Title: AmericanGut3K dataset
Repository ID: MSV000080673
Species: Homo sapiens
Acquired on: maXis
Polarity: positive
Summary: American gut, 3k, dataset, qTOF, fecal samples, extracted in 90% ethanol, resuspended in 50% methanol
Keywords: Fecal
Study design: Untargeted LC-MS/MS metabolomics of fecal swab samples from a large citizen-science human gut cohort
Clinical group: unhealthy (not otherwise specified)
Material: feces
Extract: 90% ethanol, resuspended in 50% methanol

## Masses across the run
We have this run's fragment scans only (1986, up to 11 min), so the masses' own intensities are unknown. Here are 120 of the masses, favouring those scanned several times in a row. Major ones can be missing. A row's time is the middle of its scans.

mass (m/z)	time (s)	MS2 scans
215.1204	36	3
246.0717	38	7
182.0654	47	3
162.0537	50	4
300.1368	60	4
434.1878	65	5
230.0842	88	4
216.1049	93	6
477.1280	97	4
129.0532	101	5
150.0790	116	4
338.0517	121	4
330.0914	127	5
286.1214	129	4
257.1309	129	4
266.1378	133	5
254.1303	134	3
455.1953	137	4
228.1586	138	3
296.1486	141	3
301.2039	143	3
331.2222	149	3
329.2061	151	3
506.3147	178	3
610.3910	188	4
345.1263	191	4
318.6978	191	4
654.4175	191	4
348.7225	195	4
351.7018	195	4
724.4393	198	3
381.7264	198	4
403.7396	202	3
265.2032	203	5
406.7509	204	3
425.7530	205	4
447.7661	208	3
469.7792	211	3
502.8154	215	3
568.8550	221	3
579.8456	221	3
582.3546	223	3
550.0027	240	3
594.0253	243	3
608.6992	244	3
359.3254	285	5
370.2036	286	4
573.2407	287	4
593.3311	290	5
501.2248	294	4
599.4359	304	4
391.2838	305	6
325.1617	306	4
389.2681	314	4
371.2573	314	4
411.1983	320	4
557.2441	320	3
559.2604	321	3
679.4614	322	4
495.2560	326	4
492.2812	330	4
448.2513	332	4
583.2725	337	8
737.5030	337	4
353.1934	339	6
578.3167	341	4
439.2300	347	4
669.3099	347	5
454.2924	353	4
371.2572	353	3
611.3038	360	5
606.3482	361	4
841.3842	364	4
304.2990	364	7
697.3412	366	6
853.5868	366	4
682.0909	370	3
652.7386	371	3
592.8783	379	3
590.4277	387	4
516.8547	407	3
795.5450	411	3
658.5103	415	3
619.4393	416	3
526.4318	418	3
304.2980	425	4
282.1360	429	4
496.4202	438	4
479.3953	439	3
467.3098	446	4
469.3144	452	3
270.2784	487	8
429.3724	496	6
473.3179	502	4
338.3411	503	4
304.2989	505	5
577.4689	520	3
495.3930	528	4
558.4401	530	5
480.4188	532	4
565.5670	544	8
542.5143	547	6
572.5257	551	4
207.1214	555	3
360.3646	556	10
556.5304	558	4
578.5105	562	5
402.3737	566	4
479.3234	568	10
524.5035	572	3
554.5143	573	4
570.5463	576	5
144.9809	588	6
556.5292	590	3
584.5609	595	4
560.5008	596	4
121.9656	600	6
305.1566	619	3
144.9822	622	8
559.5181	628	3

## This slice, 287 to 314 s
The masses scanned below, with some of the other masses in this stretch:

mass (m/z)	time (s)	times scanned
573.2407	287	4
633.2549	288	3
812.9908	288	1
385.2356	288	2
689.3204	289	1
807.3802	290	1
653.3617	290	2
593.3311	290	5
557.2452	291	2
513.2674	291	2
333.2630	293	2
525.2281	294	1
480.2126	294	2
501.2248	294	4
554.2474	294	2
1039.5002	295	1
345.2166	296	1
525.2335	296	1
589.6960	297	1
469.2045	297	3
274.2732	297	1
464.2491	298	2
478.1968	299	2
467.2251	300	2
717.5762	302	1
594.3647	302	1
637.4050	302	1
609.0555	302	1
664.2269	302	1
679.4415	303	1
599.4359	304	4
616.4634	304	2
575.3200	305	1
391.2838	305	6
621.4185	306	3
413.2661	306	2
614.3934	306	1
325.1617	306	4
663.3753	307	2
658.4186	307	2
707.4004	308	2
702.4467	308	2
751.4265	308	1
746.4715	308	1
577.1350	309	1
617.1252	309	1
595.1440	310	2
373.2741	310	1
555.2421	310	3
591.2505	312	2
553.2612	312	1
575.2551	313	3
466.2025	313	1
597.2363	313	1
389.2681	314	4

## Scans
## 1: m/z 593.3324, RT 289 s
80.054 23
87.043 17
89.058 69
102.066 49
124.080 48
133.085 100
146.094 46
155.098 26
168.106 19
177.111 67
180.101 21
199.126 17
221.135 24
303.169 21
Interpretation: C33H45N4O6+; most likely C33H44N4O6 as [M+H]+. No structure assigned. A better scan would help confirm this. Confidence 0.81.
Structure candidates for C33H44N4O6 [M+H]+, most likely first:
  0.37 Urobilinogen, CCC1=C(C)C(Cc2[nH]c(Cc3[nH]c(CC4NC(=O)C(C)=C4CC)c(C)c3CCC(=O)O)c(CCC(=O)O)c2C)NC1=O
  0.05 CCC1=C(C)C(Cc2[nH]c(Cc3[nH]c(CC4NC(=O)C(CC)=C4C)c(C)c3CCC(=O)O)c(CCC(=O)O)c2C)NC1=O
  0.03 CCC1=C(C)C(Cc2[nH]c(Cc3[nH]c(C=C4NC(=O)C(C)C4CC)c(C)c3CCC(=O)O)c(CCC(=O)O)c2C)NC1=O
  0.03 CC=C1C(=O)NC(Cc2[nH]c(Cc3[nH]c(C=C4NC(=O)C(C)C4CC)c(C)c3CCC(=O)O)c(CCC(=O)O)c2C)C1C
  0.52 other
Assigned peaks:
  m/z 303.169 C17H23N2O3+
  m/z 180.101 C10H14NO2+
  m/z 102.066 C3H8N3O+

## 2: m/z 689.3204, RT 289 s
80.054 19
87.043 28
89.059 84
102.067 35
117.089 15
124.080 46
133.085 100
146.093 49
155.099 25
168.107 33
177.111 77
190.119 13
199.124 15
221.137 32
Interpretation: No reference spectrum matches. No formula scored well. Low-mass fragments fit 89.059 C4H9O2+, 87.043 C4H7O2+. Often a marker: 89.059 (polyethylene glycol unit); isomers are possible.

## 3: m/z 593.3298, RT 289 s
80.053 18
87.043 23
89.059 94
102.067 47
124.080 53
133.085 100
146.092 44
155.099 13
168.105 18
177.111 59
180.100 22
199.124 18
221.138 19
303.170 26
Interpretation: C33H45N4O6+; most likely C33H44N4O6 as [M+H]+. No structure assigned. A better scan would help confirm this. Confidence 0.80.
Structure candidates for C33H44N4O6 [M+H]+, most likely first:
  0.33 Urobilinogen, CCC1=C(C)C(Cc2[nH]c(Cc3[nH]c(CC4NC(=O)C(C)=C4CC)c(C)c3CCC(=O)O)c(CCC(=O)O)c2C)NC1=O
  0.04 CCC1=C(C)C(Cc2[nH]c(Cc3[nH]c(CC4NC(=O)C(CC)=C4C)c(C)c3CCC(=O)O)c(CCC(=O)O)c2C)NC1=O
  0.03 CCC1=C(C)C(Cc2[nH]c(Cc3[nH]c(C=C4NC(=O)C(C)C4CC)c(C)c3CCC(=O)O)c(CCC(=O)O)c2C)NC1=O
  0.60 other
Assigned peaks:
  m/z 303.170 C17H23N2O3+
  m/z 180.100 C8H12N4O+•
  m/z 146.092 C5H12N3O2+
  m/z 87.043 C4H7O2+

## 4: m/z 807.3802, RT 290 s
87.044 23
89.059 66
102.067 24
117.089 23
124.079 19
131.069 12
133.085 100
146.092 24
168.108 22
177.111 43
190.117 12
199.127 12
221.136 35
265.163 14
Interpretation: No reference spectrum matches. No formula scored well. Low-mass fragments fit 146.092 C5H12N3O2+, 89.059 C4H9O2+, 87.044 C4H7O2+. Often a marker: 89.059 (polyethylene glycol unit); isomers are possible.

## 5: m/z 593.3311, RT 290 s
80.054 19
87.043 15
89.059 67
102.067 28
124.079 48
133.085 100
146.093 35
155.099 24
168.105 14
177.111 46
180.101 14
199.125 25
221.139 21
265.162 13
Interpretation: C33H45N4O6+; most likely C33H44N4O6 as [M+H]+. No structure assigned. Confidence 0.81. Likely class: Tetrapyrroles and derivatives. A better scan would help confirm this.
Structure candidates for C33H44N4O6 [M+H]+, most likely first:
  0.38 Urobilinogen, CCC1=C(C)C(Cc2[nH]c(Cc3[nH]c(CC4NC(=O)C(C)=C4CC)c(C)c3CCC(=O)O)c(CCC(=O)O)c2C)NC1=O
  0.04 CCC1=C(C)C(Cc2[nH]c(Cc3[nH]c(CC4NC(=O)C(CC)=C4C)c(C)c3CCC(=O)O)c(CCC(=O)O)c2C)NC1=O
  0.03 CCC1=C(C)C(Cc2[nH]c(Cc3[nH]c(C=C4NC(=O)C(C)C4CC)c(C)c3CCC(=O)O)c(CCC(=O)O)c2C)NC1=O
  0.55 other
Assigned peaks:
  m/z 180.101 C10H14NO2+
  m/z 102.067 C3H8N3O+
  m/z 87.043 C4H7O2+

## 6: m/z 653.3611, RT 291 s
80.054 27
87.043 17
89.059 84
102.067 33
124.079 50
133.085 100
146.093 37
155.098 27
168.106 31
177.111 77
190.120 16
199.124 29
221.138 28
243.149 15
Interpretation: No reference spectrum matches. No formula scored well. Low-mass fragments fit 89.059 C4H9O2+, 87.043 C4H7O2+. Often a marker: 89.059 (polyethylene glycol unit); isomers are possible.

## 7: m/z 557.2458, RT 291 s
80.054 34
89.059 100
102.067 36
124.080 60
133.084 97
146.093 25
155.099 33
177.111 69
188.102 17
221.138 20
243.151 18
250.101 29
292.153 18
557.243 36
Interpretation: C33H34FN2O5+; most likely C33H33FN2O5 as [M+H]+. No structure assigned. Confidence 0.90. Likely class: Pyrroles. A better scan would help confirm this.
Structure candidates for C33H33FN2O5 [M+H]+, most likely first:
  0.28 O-Hydroxyatorvastatin lactone, CC(C)c1c(C(=O)Nc2ccccc2O)c(-c2ccccc2)c(-c2ccc(F)cc2)n1CCC1CC(O)CC(=O)O1
  0.11 P-Hydroxyatorvastatin lactone, CC(C)c1c(C(=O)Nc2ccc(O)cc2)c(-c2ccccc2)c(-c2ccc(F)cc2)n1CCC1CC(O)CC(=O)O1
  0.61 other
Assigned peaks:
  m/z 557.243 C33H34FN2O5+ precursor
  m/z 250.101 C17H13FN+

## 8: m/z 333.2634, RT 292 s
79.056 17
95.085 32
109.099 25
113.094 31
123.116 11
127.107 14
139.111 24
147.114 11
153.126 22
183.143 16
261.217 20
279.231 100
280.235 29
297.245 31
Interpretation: Ion formula C18H37O5+; adduct and structure open. A better scan would help confirm this.

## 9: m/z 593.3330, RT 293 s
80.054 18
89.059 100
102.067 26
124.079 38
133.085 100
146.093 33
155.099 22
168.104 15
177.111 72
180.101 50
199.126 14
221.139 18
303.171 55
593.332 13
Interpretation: C33H45N4O6+; most likely C33H44N4O6 as [M+H]+. No structure assigned. A better scan would help confirm this. Confidence 0.83.
Structure candidates for C33H44N4O6 [M+H]+, most likely first:
  0.38 Urobilinogen, CCC1=C(C)C(Cc2[nH]c(Cc3[nH]c(CC4NC(=O)C(C)=C4CC)c(C)c3CCC(=O)O)c(CCC(=O)O)c2C)NC1=O
  0.03 CCC1=C(C)C(Cc2[nH]c(Cc3[nH]c(CC4NC(=O)C(CC)=C4C)c(C)c3CCC(=O)O)c(CCC(=O)O)c2C)NC1=O
  0.03 CCC1=C(C)C(Cc2[nH]c(Cc3[nH]c(C=C4NC(=O)C(C)C4CC)c(C)c3CCC(=O)O)c(CCC(=O)O)c2C)NC1=O
  0.56 other
Assigned peaks:
  m/z 593.332 C33H45N4O6+ precursor
  m/z 303.171 C17H23N2O3+
  m/z 180.101 C10H14NO2+
  m/z 146.093 C5H12N3O2+

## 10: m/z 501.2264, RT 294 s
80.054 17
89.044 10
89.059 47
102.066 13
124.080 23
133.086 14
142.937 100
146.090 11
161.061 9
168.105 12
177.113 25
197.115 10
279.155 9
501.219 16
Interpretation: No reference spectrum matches. No formula scored well. Low-mass fragments fit 133.086 C6H13O3+, 89.059 C4H9O2+. Often a marker: 89.059 (polyethylene glycol unit); isomers are possible.

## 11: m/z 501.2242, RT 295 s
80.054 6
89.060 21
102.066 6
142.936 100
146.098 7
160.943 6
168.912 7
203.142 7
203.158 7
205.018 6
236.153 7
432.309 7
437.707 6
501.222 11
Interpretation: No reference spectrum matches. No formula scored well. Low-mass fragments fit 89.060 C4H9O2+. Often a marker: 89.060 (polyethylene glycol unit); isomers are possible.

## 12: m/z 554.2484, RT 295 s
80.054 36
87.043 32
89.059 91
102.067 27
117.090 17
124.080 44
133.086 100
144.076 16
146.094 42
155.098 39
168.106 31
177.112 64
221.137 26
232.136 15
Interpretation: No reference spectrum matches. No formula scored well. Low-mass fragments fit 144.076 C5H10N3O2+, 89.059 C4H9O2+. Often a marker: 89.059 (polyethylene glycol unit); isomers are possible.

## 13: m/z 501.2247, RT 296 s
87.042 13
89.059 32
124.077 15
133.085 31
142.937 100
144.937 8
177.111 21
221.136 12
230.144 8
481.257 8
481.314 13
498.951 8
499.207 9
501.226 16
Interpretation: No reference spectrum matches. No formula scored well. Low-mass fragments fit 89.059 C4H9O2+. Often a marker: 89.059 (polyethylene glycol unit); isomers are possible.

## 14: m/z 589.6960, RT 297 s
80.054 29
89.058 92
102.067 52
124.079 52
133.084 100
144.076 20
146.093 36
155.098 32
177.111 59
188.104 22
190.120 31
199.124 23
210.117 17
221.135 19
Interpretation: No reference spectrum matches. No formula scored well. Low-mass fragments fit 144.076 C5H10N3O2+.

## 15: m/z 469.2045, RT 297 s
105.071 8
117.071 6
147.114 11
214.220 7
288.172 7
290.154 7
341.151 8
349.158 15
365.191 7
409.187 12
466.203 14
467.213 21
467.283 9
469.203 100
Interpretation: Ion formula probably C21H34NaO10+. A better scan would help confirm this.

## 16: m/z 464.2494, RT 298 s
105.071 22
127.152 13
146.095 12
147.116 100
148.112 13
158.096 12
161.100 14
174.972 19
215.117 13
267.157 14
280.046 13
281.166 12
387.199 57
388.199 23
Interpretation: Ion formula probably C21H38NO10+. A better scan would help confirm this. Confidence 0.77.
Assigned peaks:
  m/z 387.199 C19H31O8+ loss of C2H7NO2
  m/z 267.157 C15H23O4+
  m/z 158.096 C11H12N+
  m/z 147.116 C11H15+
  m/z 105.071 C8H9+

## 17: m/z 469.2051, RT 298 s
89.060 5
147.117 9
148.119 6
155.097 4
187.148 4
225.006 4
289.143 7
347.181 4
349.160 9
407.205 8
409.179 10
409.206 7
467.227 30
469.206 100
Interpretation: Ion formula probably C21H34NaO10+. A better scan would help confirm this.

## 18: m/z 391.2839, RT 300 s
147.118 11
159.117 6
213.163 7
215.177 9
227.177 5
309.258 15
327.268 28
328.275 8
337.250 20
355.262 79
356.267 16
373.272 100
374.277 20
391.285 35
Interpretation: [M+H]+ of C24H38O4; best candidate, uncertain: 12-Ketolithocholic acid, CC(CCC(=O)O)C1CCC2C3CCC4CC(O)CCC4(C)C3CC(=O)C12C. Confidence 0.59.
Structure candidates for C24H38O4 [M+H]+, most likely first:
  0.59 12-Ketolithocholic acid, CC(CCC(=O)O)C1CCC2C3CCC4CC(O)CCC4(C)C3CC(=O)C12C
  0.07 CC(CCC(=O)O)C1CCC2C3CCC4CCCCC4(C)C3C(=O)C(O)C12C
  0.04 3beta-Hydroxy-11-oxo-5beta-cholan-24-oic Acid, CC(CCC(=O)O)C1CCC2C3CCC4CC(O)CCC4(C)C3C(=O)CC12C
  0.04 3a,7k-chenodeoxy-cholic-acid, CC(CCC(=O)O)C1CCC2C3C(=O)CC4CC(O)CCC4(C)C3CCC12C
  0.04 7beta-Hydroxy-12-oxo-5beta-cholan-24-oic Acid, CC(CCC(=O)O)C1CCC2C3C(O)CC4CCCCC4(C)C3CC(=O)C12C
  0.22 other
Assigned peaks:
  m/z 391.285 C24H39O4+ precursor
  m/z 373.272 C24H37O3+ loss of H2O
  m/z 355.262 C24H35O2+ loss of 2 H2O
  m/z 337.250 C24H33O+ loss of 3 H2O
  m/z 327.268 C23H35O+ loss of CH2O2 + H2O
  m/z 309.258 C23H33+
  m/z 213.163 C16H21+
  m/z 159.117 C12H15+

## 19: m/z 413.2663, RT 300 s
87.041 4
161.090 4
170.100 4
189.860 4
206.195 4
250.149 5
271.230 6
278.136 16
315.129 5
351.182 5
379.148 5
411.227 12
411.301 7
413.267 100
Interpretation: Elutes with scan 18, and the two masses fit one molecule, C24H38O4, as [M+H]+ there and [M+Na]+ here. That would make the ion C24H38NaO4+.

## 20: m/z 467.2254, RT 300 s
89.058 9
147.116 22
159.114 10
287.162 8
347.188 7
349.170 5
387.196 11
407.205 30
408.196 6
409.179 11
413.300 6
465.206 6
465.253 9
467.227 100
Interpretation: Ion formula probably C22H36NaO9+. A better scan would help confirm this.

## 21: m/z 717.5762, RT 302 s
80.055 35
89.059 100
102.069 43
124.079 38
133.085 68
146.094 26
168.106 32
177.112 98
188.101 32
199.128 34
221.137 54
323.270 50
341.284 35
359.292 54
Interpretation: Possibly a dimer of the ion at 359.292. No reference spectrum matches. No formula scored well. Low-mass fragments fit 89.059 C4H9O2+. Often a marker: 89.059 (polyethylene glycol unit); isomers are possible.

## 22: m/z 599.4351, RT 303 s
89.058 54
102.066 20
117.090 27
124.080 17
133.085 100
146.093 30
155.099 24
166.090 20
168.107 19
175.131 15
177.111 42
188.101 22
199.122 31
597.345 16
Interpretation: C30H63O11+; most likely C30H62O11 as [M+H]+. No structure assigned. Confidence 0.91.
Assigned peaks:
  m/z 175.131 C9H19O3+
  m/z 133.085 C6H13O3+
  m/z 117.090 C6H13O2+

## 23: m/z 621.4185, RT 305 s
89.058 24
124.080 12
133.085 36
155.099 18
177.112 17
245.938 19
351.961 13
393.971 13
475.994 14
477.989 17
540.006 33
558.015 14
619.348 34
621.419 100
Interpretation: Appears at about the same time as scan 22, and the two masses fit one molecule, C30H62O11, as [M+H]+ there and [M+Na]+ here. That would make the ion C30H62NaO11+.

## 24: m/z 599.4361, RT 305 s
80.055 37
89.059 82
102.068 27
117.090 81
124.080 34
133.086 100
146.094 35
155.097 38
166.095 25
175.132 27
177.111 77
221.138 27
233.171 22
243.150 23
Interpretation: C30H63O11+; most likely C30H62O11 as [M+H]+. No structure assigned. Confidence 0.90.
Assigned peaks:
  m/z 175.132 C9H19O3+
  m/z 133.086 C6H13O3+
  m/z 117.090 C6H13O2+
  m/z 89.059 C4H9O2+

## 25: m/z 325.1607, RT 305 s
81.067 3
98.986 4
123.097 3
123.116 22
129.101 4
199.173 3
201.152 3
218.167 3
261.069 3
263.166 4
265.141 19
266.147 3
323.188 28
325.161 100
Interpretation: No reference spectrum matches. No formula scored well. Neutral losses: C2H4O2 to 265.141. Low-mass fragments fit 123.116 C9H15+.

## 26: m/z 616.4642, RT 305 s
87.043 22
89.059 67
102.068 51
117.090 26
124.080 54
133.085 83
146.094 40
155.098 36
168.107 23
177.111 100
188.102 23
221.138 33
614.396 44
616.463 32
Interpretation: Appears at about the same time as scan 22, and the two masses fit one molecule, C30H62O11, as [M+H]+ there and [M+NH4]+ here. So this ion is probably C30H66NO11+.
Structure candidates for C30H62O11 [M+NH4]+, most likely first:
  0.14 CCCCCCCCCCOCCOCCOCCOCCOCCOCCOCCOCCOCCOCCO
  0.86 other
Assigned peaks:
  m/z 616.463 C30H66NO11+ precursor
  m/z 133.085 C6H13O3+
  m/z 89.059 C4H9O2+
  m/z 87.043 C4H7O2+

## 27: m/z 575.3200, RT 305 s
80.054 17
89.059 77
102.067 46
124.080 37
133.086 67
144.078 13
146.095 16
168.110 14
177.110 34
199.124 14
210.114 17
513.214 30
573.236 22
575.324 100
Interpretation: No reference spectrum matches. No formula scored well. Low-mass fragments fit 146.095 C10H12N+, 89.059 C4H9O2+. Often a marker: 89.059 (polyethylene glycol unit); isomers are possible.

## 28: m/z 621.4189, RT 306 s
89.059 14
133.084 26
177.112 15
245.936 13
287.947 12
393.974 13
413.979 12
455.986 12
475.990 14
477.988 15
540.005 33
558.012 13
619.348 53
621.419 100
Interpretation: Comes out with scan 22, and together they fit one molecule, C30H62O11, as [M+H]+ there and [M+Na]+ here. That would make the ion C30H62NaO11+.

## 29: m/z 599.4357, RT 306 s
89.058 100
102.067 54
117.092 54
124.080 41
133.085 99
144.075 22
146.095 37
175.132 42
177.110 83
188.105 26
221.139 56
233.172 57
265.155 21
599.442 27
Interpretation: Ion formula C30H63O11+; adduct and structure open. A better scan would help confirm this.

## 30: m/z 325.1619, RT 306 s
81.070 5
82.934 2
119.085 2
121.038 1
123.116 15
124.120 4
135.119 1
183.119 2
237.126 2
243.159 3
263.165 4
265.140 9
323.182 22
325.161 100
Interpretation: Ion formula probably C15H26NaO6+. A better scan would help confirm this. Confidence 0.77.
Assigned peaks:
  m/z 325.161 C15H26NaO6+ precursor
  m/z 265.140 C13H22NaO4+ loss of C2H4O2
  m/z 243.159 C13H23O4+ loss of C2H3NaO2
  m/z 123.116 C9H15+
  m/z 119.085 C9H11+
  m/z 81.070 C6H9+

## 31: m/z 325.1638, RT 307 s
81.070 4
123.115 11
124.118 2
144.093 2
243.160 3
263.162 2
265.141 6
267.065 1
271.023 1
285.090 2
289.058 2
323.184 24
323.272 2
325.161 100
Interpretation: Ion formula probably C15H26NaO6+. A better scan would help confirm this. Confidence 0.76.
Assigned peaks:
  m/z 325.161 C15H26NaO6+ precursor
  m/z 265.141 C13H22NaO4+ loss of C2H4O2
  m/z 263.162 C14H24NaO3+ loss of CH2O3
  m/z 243.160 C13H23O4+ loss of C2H3NaO2
  m/z 81.070 C6H9+

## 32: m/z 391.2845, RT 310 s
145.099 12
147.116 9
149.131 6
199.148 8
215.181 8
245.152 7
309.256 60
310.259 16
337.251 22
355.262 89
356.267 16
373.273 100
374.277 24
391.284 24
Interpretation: [M+H]+ of C24H38O4; best candidate, uncertain: 12-Ketolithocholic acid, CC(CCC(=O)O)C1CCC2C3CCC4CC(O)CCC4(C)C3CC(=O)C12C. Confidence 0.60. Likely class: Steroids and steroid derivatives.
Structure candidates for C24H38O4 [M+H]+, most likely first:
  0.60 12-Ketolithocholic acid, CC(CCC(=O)O)C1CCC2C3CCC4CC(O)CCC4(C)C3CC(=O)C12C
  0.07 CC(CCC(=O)O)C1CCC2C3CCC4CCCCC4(C)C3C(=O)C(O)C12C
  0.04 3beta-Hydroxy-11-oxo-5beta-cholan-24-oic Acid, CC(CCC(=O)O)C1CCC2C3CCC4CC(O)CCC4(C)C3C(=O)CC12C
  0.04 3a,7k-chenodeoxy-cholic-acid, CC(CCC(=O)O)C1CCC2C3C(=O)CC4CC(O)CCC4(C)C3CCC12C
  0.04 7beta-Hydroxy-12-oxo-5beta-cholan-24-oic Acid, CC(CCC(=O)O)C1CCC2C3C(O)CC4CCCCC4(C)C3CC(=O)C12C
  0.21 other
Assigned peaks:
  m/z 391.284 C24H39O4+ precursor
  m/z 373.273 C24H37O3+ loss of H2O
  m/z 355.262 C24H35O2+ loss of 2 H2O
  m/z 337.251 C24H33O+ loss of 3 H2O
  m/z 309.256 C23H33+
  m/z 245.152 C16H21O2+
  m/z 199.148 C15H19+
  m/z 147.116 C11H15+

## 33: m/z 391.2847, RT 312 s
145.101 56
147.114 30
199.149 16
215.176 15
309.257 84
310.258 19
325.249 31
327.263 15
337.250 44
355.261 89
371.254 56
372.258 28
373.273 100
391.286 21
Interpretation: Likely 12-Ketolithocholic acid, CC(CCC(=O)O)C1CCC2C3CCC4CC(O)CCC4(C)C3CC(=O)C12C or a close isomer (C24H38O4, [M+H]+). A better scan would help confirm this. Confidence 0.75.
Structure candidates for C24H38O4 [M+H]+, most likely first:
  0.36 12-Ketolithocholic acid, CC(CCC(=O)O)C1CCC2C3CCC4CC(O)CCC4(C)C3CC(=O)C12C
  0.20 3beta-Hydroxy-11-oxo-5beta-cholan-24-oic Acid, CC(CCC(=O)O)C1CCC2C3CCC4CC(O)CCC4(C)C3C(=O)CC12C
  0.07 CC(CCC(=O)O)C1CCC2C3CCC4CCCCC4(C)C3C(=O)C(O)C12C
  0.07 7beta-Hydroxy-12-oxo-5beta-cholan-24-oic Acid, CC(CCC(=O)O)C1CCC2C3C(O)CC4CCCCC4(C)C3CC(=O)C12C
  0.05 3a,7k-chenodeoxy-cholic-acid, CC(CCC(=O)O)C1CCC2C3C(=O)CC4CC(O)CCC4(C)C3CCC12C
  0.25 other
Assigned peaks:
  m/z 391.286 C24H39O4+ precursor
  m/z 373.273 C24H37O3+ loss of H2O
  m/z 355.261 C24H35O2+ loss of 2 H2O
  m/z 309.257 C23H33+
  m/z 199.149 C15H19+
  m/z 145.101 C11H13+

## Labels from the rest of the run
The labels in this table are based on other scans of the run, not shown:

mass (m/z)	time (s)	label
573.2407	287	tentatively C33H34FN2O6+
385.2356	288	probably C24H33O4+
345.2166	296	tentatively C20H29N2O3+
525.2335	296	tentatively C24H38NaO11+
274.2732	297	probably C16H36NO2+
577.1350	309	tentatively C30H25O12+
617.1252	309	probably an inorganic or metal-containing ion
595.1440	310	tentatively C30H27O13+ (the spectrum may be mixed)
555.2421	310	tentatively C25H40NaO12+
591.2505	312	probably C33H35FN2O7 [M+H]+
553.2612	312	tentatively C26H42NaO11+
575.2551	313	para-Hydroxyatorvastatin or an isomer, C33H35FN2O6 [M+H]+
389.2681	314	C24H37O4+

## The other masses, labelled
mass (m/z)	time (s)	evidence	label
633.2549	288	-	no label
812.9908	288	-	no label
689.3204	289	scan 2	no label
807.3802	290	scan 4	no label
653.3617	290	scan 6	no label
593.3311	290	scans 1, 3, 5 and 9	probably C33H44N4O6 [M+H]+
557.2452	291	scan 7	probably C33H33FN2O5 [M+H]+
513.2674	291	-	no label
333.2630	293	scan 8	probably C18H37O5+
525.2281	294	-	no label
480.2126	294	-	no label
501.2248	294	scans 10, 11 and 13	no label
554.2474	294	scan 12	no label
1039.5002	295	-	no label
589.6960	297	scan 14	no label
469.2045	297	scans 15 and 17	tentatively C21H34NaO10+
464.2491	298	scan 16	tentatively C21H38NO10+
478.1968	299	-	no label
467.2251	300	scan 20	tentatively C22H36NaO9+
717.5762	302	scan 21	no label
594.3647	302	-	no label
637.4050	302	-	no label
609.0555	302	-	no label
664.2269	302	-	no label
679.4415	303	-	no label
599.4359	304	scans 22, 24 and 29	probably C30H62O11 [M+H]+
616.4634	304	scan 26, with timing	probably [M+NH4]+ of the molecule that gives 599.4359 (C30H62O11)
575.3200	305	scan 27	no label
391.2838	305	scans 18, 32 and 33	likely 12-Ketolithocholic acid or an isomer, C24H38O4 [M+H]+
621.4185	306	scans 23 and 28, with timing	probably [M+Na]+ of the molecule that gives 599.4359 (C30H62O11)
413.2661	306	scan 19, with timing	probably [M+Na]+ of the molecule that gives 391.2838 (likely 12-Ketolithocholic acid or an isomer)
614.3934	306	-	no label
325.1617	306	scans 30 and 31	tentatively C15H26NaO6+
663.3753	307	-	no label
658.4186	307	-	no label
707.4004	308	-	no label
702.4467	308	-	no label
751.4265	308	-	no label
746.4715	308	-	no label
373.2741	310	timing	probably [M+H-H2O]+ of the molecule that gives 391.2838 (likely 12-Ketolithocholic acid or an isomer)
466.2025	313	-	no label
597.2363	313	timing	probably [M+Na]+ of the molecule that gives 575.2551 (para-Hydroxyatorvastatin or an isomer)

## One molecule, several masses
- At 304 s, 3 masses probably come from one molecule, C30H62O11: 599.4359 [M+H]+, 621.4185 [M+Na]+ and 616.4634 [M+NH4]+.
- At 305 s, 3 masses probably come from one molecule, likely 12-Ketolithocholic acid or an isomer (C24H38O4): 391.2838 [M+H]+, 413.2661 [M+Na]+ and 373.2741 [M+H-H2O]+.
- At 313 s, 2 masses probably come from one molecule, para-Hydroxyatorvastatin or an isomer (C33H35FN2O6): 575.2551 [M+H]+ and 597.2363 [M+Na]+.